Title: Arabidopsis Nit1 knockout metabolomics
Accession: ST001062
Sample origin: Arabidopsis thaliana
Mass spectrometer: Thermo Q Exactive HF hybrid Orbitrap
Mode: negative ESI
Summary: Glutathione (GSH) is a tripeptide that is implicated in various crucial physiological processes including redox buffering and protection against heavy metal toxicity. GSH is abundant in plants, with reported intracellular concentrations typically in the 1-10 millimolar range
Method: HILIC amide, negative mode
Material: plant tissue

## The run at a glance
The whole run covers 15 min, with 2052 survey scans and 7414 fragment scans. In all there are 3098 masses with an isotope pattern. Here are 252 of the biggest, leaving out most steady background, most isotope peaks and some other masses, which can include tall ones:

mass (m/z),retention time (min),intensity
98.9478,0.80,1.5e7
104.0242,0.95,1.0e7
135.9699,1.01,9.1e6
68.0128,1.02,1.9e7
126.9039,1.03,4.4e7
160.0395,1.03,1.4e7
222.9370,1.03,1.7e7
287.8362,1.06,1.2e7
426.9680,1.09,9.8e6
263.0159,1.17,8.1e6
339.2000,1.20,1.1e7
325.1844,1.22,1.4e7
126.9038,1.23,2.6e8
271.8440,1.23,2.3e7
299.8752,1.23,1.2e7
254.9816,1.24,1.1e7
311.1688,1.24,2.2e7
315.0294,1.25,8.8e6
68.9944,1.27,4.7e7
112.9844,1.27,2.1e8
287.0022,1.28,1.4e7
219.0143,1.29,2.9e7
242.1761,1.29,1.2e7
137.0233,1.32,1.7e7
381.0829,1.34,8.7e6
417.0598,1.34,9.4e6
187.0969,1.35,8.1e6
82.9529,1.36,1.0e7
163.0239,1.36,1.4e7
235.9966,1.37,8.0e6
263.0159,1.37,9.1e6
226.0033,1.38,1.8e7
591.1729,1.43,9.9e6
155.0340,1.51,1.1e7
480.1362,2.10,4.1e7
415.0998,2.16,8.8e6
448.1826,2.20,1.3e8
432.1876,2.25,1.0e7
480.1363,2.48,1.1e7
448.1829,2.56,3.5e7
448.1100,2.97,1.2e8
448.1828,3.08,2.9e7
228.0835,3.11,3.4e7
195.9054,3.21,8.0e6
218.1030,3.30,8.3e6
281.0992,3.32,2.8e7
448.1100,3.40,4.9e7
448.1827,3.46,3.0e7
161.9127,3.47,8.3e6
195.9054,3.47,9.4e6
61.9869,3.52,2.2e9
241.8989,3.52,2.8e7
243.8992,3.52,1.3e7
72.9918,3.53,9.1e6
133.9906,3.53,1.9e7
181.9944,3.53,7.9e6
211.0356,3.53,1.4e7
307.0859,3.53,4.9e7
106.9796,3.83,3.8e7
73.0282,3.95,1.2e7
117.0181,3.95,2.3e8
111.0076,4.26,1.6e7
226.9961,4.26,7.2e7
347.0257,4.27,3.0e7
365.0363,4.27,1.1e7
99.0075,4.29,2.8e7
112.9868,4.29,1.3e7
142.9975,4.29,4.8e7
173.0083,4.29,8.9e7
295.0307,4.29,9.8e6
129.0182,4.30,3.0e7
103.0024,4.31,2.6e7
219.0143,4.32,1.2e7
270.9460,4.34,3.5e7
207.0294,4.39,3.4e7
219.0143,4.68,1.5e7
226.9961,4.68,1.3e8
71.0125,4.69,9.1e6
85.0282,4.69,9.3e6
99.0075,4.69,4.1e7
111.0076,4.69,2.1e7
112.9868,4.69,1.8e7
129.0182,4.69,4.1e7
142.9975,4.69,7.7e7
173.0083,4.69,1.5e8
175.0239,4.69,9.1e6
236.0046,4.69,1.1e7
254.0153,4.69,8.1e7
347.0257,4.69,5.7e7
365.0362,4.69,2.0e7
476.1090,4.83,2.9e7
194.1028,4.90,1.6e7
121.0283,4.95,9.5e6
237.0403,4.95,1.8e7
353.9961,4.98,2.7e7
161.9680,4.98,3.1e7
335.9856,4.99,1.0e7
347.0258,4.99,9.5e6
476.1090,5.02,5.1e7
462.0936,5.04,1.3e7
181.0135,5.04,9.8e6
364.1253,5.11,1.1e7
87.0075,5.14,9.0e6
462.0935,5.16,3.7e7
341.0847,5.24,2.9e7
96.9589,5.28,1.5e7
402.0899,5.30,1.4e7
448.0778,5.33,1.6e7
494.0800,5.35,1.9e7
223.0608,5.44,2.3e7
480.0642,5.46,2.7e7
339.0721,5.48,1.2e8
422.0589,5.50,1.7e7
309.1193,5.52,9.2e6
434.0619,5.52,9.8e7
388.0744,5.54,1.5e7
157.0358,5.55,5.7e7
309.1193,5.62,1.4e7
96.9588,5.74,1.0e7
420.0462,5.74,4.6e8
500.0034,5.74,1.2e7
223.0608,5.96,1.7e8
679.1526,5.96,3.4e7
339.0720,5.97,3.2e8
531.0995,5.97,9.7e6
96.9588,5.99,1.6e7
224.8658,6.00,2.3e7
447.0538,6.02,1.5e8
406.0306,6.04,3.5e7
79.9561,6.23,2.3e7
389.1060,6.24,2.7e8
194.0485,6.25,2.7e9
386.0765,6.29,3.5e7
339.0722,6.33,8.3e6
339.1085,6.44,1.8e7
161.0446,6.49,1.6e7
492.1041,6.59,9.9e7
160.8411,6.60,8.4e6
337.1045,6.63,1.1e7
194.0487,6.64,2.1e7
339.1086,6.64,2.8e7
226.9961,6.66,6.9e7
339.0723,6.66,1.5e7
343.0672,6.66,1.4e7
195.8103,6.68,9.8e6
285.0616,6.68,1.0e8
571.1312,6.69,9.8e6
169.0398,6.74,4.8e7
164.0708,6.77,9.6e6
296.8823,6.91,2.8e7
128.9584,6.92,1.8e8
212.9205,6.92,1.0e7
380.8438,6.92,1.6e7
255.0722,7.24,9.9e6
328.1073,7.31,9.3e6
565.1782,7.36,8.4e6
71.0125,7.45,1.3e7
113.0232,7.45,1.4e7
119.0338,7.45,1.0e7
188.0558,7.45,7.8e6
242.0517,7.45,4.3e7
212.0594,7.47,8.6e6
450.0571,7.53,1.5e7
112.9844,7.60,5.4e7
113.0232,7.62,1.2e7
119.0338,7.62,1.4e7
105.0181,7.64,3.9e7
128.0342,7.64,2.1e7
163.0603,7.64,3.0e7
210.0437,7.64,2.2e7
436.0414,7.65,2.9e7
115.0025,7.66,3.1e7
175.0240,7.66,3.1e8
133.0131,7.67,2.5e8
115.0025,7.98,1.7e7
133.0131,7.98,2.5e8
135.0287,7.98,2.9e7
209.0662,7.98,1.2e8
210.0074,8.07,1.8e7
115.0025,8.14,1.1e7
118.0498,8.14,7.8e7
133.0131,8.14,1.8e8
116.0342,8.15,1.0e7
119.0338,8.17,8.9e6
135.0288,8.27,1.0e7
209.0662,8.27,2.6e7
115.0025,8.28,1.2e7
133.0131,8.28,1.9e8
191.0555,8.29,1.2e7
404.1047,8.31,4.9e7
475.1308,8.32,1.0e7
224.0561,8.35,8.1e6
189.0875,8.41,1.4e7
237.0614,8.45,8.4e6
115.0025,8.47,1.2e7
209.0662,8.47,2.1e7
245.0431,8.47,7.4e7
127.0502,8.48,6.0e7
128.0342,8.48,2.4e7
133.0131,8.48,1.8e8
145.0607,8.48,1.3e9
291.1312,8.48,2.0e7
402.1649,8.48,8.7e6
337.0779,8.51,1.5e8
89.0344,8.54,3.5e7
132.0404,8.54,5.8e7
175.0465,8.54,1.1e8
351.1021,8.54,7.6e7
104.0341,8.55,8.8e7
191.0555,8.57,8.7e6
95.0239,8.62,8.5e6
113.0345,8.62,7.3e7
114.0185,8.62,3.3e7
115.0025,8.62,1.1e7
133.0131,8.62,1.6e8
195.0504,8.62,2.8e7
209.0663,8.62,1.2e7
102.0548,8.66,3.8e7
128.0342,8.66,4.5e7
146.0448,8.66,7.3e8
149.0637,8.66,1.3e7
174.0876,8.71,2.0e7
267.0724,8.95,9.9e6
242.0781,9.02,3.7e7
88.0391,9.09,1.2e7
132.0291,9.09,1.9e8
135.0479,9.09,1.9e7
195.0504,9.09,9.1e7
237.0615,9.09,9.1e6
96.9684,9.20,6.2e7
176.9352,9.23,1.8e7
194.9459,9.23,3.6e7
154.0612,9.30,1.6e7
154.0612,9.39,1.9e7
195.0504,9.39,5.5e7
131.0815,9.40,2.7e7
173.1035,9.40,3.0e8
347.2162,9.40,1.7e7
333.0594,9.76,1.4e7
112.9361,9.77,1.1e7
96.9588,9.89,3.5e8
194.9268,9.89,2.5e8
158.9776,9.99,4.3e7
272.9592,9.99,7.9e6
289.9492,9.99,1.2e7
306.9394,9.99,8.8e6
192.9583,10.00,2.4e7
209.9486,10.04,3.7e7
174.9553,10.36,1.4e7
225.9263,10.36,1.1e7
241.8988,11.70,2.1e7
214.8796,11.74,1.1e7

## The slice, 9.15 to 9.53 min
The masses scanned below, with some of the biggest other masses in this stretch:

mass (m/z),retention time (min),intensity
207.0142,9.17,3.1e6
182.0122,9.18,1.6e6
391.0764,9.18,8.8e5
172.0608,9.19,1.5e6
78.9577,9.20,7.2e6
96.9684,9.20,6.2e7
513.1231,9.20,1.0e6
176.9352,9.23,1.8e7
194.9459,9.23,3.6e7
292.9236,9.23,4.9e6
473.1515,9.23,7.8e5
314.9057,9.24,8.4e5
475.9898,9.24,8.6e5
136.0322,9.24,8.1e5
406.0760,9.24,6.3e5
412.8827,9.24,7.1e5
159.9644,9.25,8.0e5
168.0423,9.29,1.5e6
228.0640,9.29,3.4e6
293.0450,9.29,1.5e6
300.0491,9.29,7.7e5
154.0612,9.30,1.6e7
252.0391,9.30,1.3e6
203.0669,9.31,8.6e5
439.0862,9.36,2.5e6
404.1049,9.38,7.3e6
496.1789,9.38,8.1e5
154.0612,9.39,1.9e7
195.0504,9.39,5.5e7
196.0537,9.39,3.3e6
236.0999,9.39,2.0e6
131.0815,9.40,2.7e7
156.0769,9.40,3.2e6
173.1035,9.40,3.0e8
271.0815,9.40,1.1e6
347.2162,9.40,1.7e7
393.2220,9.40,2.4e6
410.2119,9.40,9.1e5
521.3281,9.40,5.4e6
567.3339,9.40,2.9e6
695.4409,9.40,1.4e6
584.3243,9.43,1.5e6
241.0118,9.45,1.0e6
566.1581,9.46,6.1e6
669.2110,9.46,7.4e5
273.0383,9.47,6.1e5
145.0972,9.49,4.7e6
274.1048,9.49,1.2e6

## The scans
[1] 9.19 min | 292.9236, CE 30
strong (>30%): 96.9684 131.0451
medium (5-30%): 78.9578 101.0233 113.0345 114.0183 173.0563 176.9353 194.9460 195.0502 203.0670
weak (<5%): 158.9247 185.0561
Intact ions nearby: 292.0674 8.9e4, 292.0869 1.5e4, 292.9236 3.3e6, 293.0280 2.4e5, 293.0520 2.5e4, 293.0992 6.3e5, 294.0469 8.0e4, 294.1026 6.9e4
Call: Likely inorganic or metal-containing ion. This scan alone may not settle the call. Confidence 0.78.

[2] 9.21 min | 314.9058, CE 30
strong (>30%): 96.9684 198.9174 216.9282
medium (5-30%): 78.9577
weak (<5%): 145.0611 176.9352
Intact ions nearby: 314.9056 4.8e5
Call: Likely inorganic or metal-containing ion. Confidence 0.80.

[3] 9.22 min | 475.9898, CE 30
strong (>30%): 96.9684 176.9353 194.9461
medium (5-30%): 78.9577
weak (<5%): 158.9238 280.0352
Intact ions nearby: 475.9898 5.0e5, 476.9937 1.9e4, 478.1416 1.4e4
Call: Likely inorganic or metal-containing ion. Confidence 0.80.

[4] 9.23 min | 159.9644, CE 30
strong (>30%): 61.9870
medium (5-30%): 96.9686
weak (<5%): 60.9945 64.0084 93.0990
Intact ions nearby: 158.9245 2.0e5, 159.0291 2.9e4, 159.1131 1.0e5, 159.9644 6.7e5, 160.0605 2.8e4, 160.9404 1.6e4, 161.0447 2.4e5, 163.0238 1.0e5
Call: Reads as salt cluster ion (H3NO7P-). Confidence 0.97.

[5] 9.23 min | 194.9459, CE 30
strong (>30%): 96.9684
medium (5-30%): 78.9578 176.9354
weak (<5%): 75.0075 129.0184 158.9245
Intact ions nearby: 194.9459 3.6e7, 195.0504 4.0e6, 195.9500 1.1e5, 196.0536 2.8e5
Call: Likely inorganic or metal-containing ion. Confidence 0.80.

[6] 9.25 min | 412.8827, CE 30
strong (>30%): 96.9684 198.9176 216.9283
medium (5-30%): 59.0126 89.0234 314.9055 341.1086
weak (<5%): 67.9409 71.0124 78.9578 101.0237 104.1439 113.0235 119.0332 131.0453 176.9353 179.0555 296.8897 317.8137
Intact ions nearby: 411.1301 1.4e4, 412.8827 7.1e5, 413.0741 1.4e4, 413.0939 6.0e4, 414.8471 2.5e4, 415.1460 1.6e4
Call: Likely inorganic or metal-containing ion. Confidence 0.80.

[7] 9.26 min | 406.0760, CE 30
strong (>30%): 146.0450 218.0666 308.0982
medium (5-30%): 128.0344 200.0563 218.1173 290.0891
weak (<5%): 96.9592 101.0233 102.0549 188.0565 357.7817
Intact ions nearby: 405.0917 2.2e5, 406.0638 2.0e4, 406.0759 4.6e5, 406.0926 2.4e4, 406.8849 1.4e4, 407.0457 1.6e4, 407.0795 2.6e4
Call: Precursor loses H3PO4 to 308.0982. Fragments with one fitting formula: 128.0344 C5H6NO3-. No confident formula. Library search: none.

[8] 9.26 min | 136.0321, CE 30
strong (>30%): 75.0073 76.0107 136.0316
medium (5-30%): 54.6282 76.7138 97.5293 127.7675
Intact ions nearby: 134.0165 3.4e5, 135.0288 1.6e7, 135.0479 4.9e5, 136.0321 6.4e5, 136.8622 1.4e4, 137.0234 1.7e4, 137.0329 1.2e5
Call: Best ion formula, uncertain: C4H7O5-. What was isolated is the M+1 isotope of that ion. Confidence 0.87.

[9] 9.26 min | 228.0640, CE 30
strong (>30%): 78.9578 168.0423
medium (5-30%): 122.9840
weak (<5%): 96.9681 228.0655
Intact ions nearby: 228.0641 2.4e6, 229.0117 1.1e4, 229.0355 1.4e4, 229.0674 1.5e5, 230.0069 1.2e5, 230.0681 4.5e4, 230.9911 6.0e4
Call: [M+HCOO]- of C5H14NO4P, probably Phosphocholine, C[N+](C)(C)CCOP(=O)([O-])O. Confidence 0.88.
Structure candidates, most likely first:
0.88 Phosphocholine, C[N+](C)(C)CCOP(=O)([O-])O as [M+HCOO]-
0.03 Demanyl phosphate, CN(C)CCOP(=O)(O)O as [M+CH3COO]-
0.09 other
Peak formulas, by exact mass:
m/z 78.9578 O3P- metaphosphate
m/z 122.9840 C2H4O4P-
m/z 168.0423 C4H11NO4P- (piece *[N+](C)(C)CCOP(=O)([O-])O)

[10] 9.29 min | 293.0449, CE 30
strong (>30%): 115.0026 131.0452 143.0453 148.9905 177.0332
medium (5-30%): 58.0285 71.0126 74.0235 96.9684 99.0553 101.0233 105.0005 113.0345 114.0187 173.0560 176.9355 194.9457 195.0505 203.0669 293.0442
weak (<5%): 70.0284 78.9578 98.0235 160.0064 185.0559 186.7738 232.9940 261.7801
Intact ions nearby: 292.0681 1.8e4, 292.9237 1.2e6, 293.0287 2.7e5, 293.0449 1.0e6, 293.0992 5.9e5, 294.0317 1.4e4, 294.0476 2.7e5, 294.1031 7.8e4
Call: Fragments with one fitting formula: 115.0026 C4H3O4-, 114.0187 C4H4NO3-, 101.0233 C4H5O3-, 99.0553 C4H7N2O-, 74.0235 C2H4NO2-, 71.0126 C3H3O2-, 58.0285 C2H4NO-. No confident formula. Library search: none. The spectrum may be mixed.

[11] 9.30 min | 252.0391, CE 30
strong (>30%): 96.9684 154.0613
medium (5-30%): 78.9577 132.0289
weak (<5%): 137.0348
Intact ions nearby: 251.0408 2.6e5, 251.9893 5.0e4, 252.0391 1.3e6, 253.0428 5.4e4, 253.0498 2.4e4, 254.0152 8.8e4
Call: Best ion formula, uncertain: C6H11N3O6P-. Confidence 0.82.
Peak formulas, by exact mass:
m/z 78.9577 O3P-
m/z 96.9684 H2O4P-
m/z 154.0613 C6H8N3O2-

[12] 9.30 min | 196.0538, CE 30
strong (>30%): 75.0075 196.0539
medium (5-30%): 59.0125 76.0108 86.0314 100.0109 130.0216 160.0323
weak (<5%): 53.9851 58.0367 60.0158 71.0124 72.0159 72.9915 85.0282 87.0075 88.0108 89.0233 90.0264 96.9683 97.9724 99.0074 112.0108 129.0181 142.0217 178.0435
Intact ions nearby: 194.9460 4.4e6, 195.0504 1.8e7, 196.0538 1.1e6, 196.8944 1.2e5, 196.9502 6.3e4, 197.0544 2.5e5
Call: Composition C6H11O7-; not identified further. What was isolated is the M+1 isotope of that ion.

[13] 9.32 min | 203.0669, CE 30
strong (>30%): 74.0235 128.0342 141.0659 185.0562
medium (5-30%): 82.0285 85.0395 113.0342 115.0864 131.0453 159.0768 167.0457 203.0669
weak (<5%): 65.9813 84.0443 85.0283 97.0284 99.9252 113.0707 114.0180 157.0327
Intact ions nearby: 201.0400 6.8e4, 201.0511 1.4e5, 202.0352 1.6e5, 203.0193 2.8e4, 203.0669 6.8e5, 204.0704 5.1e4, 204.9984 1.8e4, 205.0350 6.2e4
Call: Best ion formula, uncertain: C7H11N2O5-. This spectrum alone may not be enough to confirm it. Confidence 0.71.
Peak formulas, by exact mass:
m/z 74.0235 C2H4NO2-
m/z 82.0285 C4H4NO-
m/z 85.0395 C3H5N2O-
m/z 113.0342 C4H5N2O2-
m/z 115.0864 C5H11N2O-
m/z 128.0342 C5H6NO3-
m/z 131.0453 C4H7N2O3-
m/z 141.0659 C6H9N2O2-
m/z 159.0768 C6H11N2O3-
m/z 167.0457 C7H7N2O3-
m/z 185.0562 C7H9N2O4-
m/z 203.0669 C7H11N2O5- (precursor)

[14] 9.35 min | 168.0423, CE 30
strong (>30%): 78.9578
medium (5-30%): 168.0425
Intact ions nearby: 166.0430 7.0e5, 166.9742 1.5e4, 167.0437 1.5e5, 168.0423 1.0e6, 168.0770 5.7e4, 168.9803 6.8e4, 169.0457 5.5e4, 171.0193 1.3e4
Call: Comes out with scan 9, which has this ion among its fragments, so it may be a piece formed before the scan. Going by this scan only: C4H11NO4P-; most likely C4H12NO4P as [M-H]-. No structure assigned. This scan alone may not settle the call. Confidence 0.86.
Structure candidates for C4H12NO4P [M-H]-, most likely first:
0.10 Demanyl phosphate, CN(C)CCOP(=O)(O)O
0.05 3-aminobutan-2-yl dihydrogen phosphate, CC(N)C(C)OP(=O)(O)O
0.85 other
Peak formulas, by exact mass:
m/z 78.9578 O3P-
m/z 168.0425 C4H11NO4P- (precursor)

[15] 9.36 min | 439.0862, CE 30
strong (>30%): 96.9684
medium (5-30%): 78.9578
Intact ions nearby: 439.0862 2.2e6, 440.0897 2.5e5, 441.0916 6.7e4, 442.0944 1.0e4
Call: Best ion formula, uncertain: C12H24O15P-. Confidence 0.67.
Peak formulas, by exact mass:
m/z 78.9578 O3P-
m/z 96.9684 H2O4P-

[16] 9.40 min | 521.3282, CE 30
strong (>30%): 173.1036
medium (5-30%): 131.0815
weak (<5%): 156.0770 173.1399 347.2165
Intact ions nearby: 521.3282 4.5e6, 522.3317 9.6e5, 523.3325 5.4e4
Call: No confident formula. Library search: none.

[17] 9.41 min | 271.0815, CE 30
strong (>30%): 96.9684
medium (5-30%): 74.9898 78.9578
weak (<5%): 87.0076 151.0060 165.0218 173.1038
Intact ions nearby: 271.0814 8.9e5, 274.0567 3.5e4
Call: Candidate ion formulas, none certain: C6H16N4O6P- 0.14. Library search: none.

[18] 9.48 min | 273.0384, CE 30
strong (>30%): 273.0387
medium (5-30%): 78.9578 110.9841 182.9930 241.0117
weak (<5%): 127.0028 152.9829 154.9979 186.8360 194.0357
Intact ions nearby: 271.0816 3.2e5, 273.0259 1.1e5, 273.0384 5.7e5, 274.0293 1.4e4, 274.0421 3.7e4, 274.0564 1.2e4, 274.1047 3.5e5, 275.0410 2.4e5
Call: Precursor loses C6H10O5 to 110.9841. Fragments with one fitting formula: 127.0028 C5H3O4-. No confident formula. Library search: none.

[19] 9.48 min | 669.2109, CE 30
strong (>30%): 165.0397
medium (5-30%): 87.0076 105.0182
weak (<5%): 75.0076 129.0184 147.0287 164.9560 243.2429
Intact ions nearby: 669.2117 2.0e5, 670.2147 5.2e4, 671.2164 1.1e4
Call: Fragments with one fitting formula: 105.0182 C3H5O4-, 87.0076 C3H3O3-. Candidate ion formulas, none certain: C24H37N4O18- 0.16. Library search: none.

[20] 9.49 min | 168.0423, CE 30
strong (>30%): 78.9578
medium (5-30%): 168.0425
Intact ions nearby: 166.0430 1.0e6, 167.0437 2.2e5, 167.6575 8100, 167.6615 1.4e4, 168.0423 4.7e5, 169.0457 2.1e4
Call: This mass peaks at the same time as that of scan 9, which has this ion among its fragments, so it may be a piece broken off in the ion source. Going by this scan only: C4H11NO4P-; most likely C4H12NO4P as [M-H]-. No structure assigned. This scan alone may not settle the call. Confidence 0.86.
Structure candidates for C4H12NO4P [M-H]-, most likely first:
0.10 Demanyl phosphate, CN(C)CCOP(=O)(O)O
0.05 3-aminobutan-2-yl dihydrogen phosphate, CC(N)C(C)OP(=O)(O)O
0.85 other
Peak formulas, by exact mass:
m/z 78.9578 O3P-
m/z 168.0425 C4H11NO4P- (precursor)

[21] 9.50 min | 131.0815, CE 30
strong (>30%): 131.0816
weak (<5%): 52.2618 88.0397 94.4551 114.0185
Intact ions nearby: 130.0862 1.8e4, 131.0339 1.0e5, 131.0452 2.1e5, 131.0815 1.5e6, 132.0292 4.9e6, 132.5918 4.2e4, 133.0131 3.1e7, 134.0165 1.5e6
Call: Best ion formula, uncertain: C5H11N2O2-. This scan alone may not settle the call.

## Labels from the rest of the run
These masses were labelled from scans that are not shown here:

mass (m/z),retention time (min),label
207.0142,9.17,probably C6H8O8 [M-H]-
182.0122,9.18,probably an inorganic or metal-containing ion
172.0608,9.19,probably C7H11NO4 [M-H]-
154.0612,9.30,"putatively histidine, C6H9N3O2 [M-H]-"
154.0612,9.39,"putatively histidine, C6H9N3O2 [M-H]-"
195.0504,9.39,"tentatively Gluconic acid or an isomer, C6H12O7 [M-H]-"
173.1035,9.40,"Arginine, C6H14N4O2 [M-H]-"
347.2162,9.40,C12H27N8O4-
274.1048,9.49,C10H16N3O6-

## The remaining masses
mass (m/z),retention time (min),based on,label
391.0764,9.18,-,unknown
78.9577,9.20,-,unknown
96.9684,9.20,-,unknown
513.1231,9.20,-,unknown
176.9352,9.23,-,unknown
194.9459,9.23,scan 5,probably an inorganic or metal-containing ion
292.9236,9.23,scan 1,probably an inorganic or metal-containing ion
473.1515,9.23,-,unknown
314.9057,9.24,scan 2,probably an inorganic or metal-containing ion
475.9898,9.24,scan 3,probably an inorganic or metal-containing ion
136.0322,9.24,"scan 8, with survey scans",probably an isotope peak of 135.0288
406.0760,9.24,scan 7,unknown
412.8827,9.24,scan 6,probably an inorganic or metal-containing ion
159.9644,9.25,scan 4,probably a salt cluster ion
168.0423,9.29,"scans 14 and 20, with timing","C4H11NO4P-, probably an in-source fragment of the molecule that gives 228.0640 (likely Phosphocholine)"
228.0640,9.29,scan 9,"likely Phosphocholine, C5H14NO4P [M+HCOO]-"
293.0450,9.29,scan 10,unknown
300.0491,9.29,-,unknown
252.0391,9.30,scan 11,tentatively C6H11N3O6P-
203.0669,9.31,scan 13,tentatively C7H11N2O5-
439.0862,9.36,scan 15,tentatively C12H24O15P-
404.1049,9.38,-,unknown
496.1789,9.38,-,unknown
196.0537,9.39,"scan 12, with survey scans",probably an isotope peak of 195.0504
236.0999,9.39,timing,probably [M+NO3]- of the molecule that gives 173.1035 (Arginine)
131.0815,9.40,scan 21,tentatively C5H11N2O2-
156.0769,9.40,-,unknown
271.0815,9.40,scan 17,unknown
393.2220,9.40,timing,probably [M+HCOO]- of the molecule that gives 347.2162 (C12H28N8O4)
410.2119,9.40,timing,probably [M+NO3]- of the molecule that gives 347.2162 (C12H28N8O4)
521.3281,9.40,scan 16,unknown
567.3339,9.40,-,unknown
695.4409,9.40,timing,probably [2M-H]- of the molecule that gives 347.2162 (C12H28N8O4)
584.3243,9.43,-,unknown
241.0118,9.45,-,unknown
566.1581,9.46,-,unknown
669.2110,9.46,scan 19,unknown
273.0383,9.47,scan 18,unknown
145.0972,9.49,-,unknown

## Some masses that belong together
- At 9.29 min, 2 masses probably come from one molecule, likely Phosphocholine (C5H14NO4P): 228.0640 [M+HCOO]- and 168.0423 fragment.
- At 9.40 min, 2 masses probably come from one molecule, Arginine (C6H14N4O2): 173.1035 [M-H]- and 236.0999 [M+NO3]-.
- At 9.40 min, 4 masses probably come from one molecule, C12H28N8O4: 347.2162 [M-H]-, 393.2220 [M+HCOO]-, 410.2119 [M+NO3]- and 695.4409 [2M-H]-.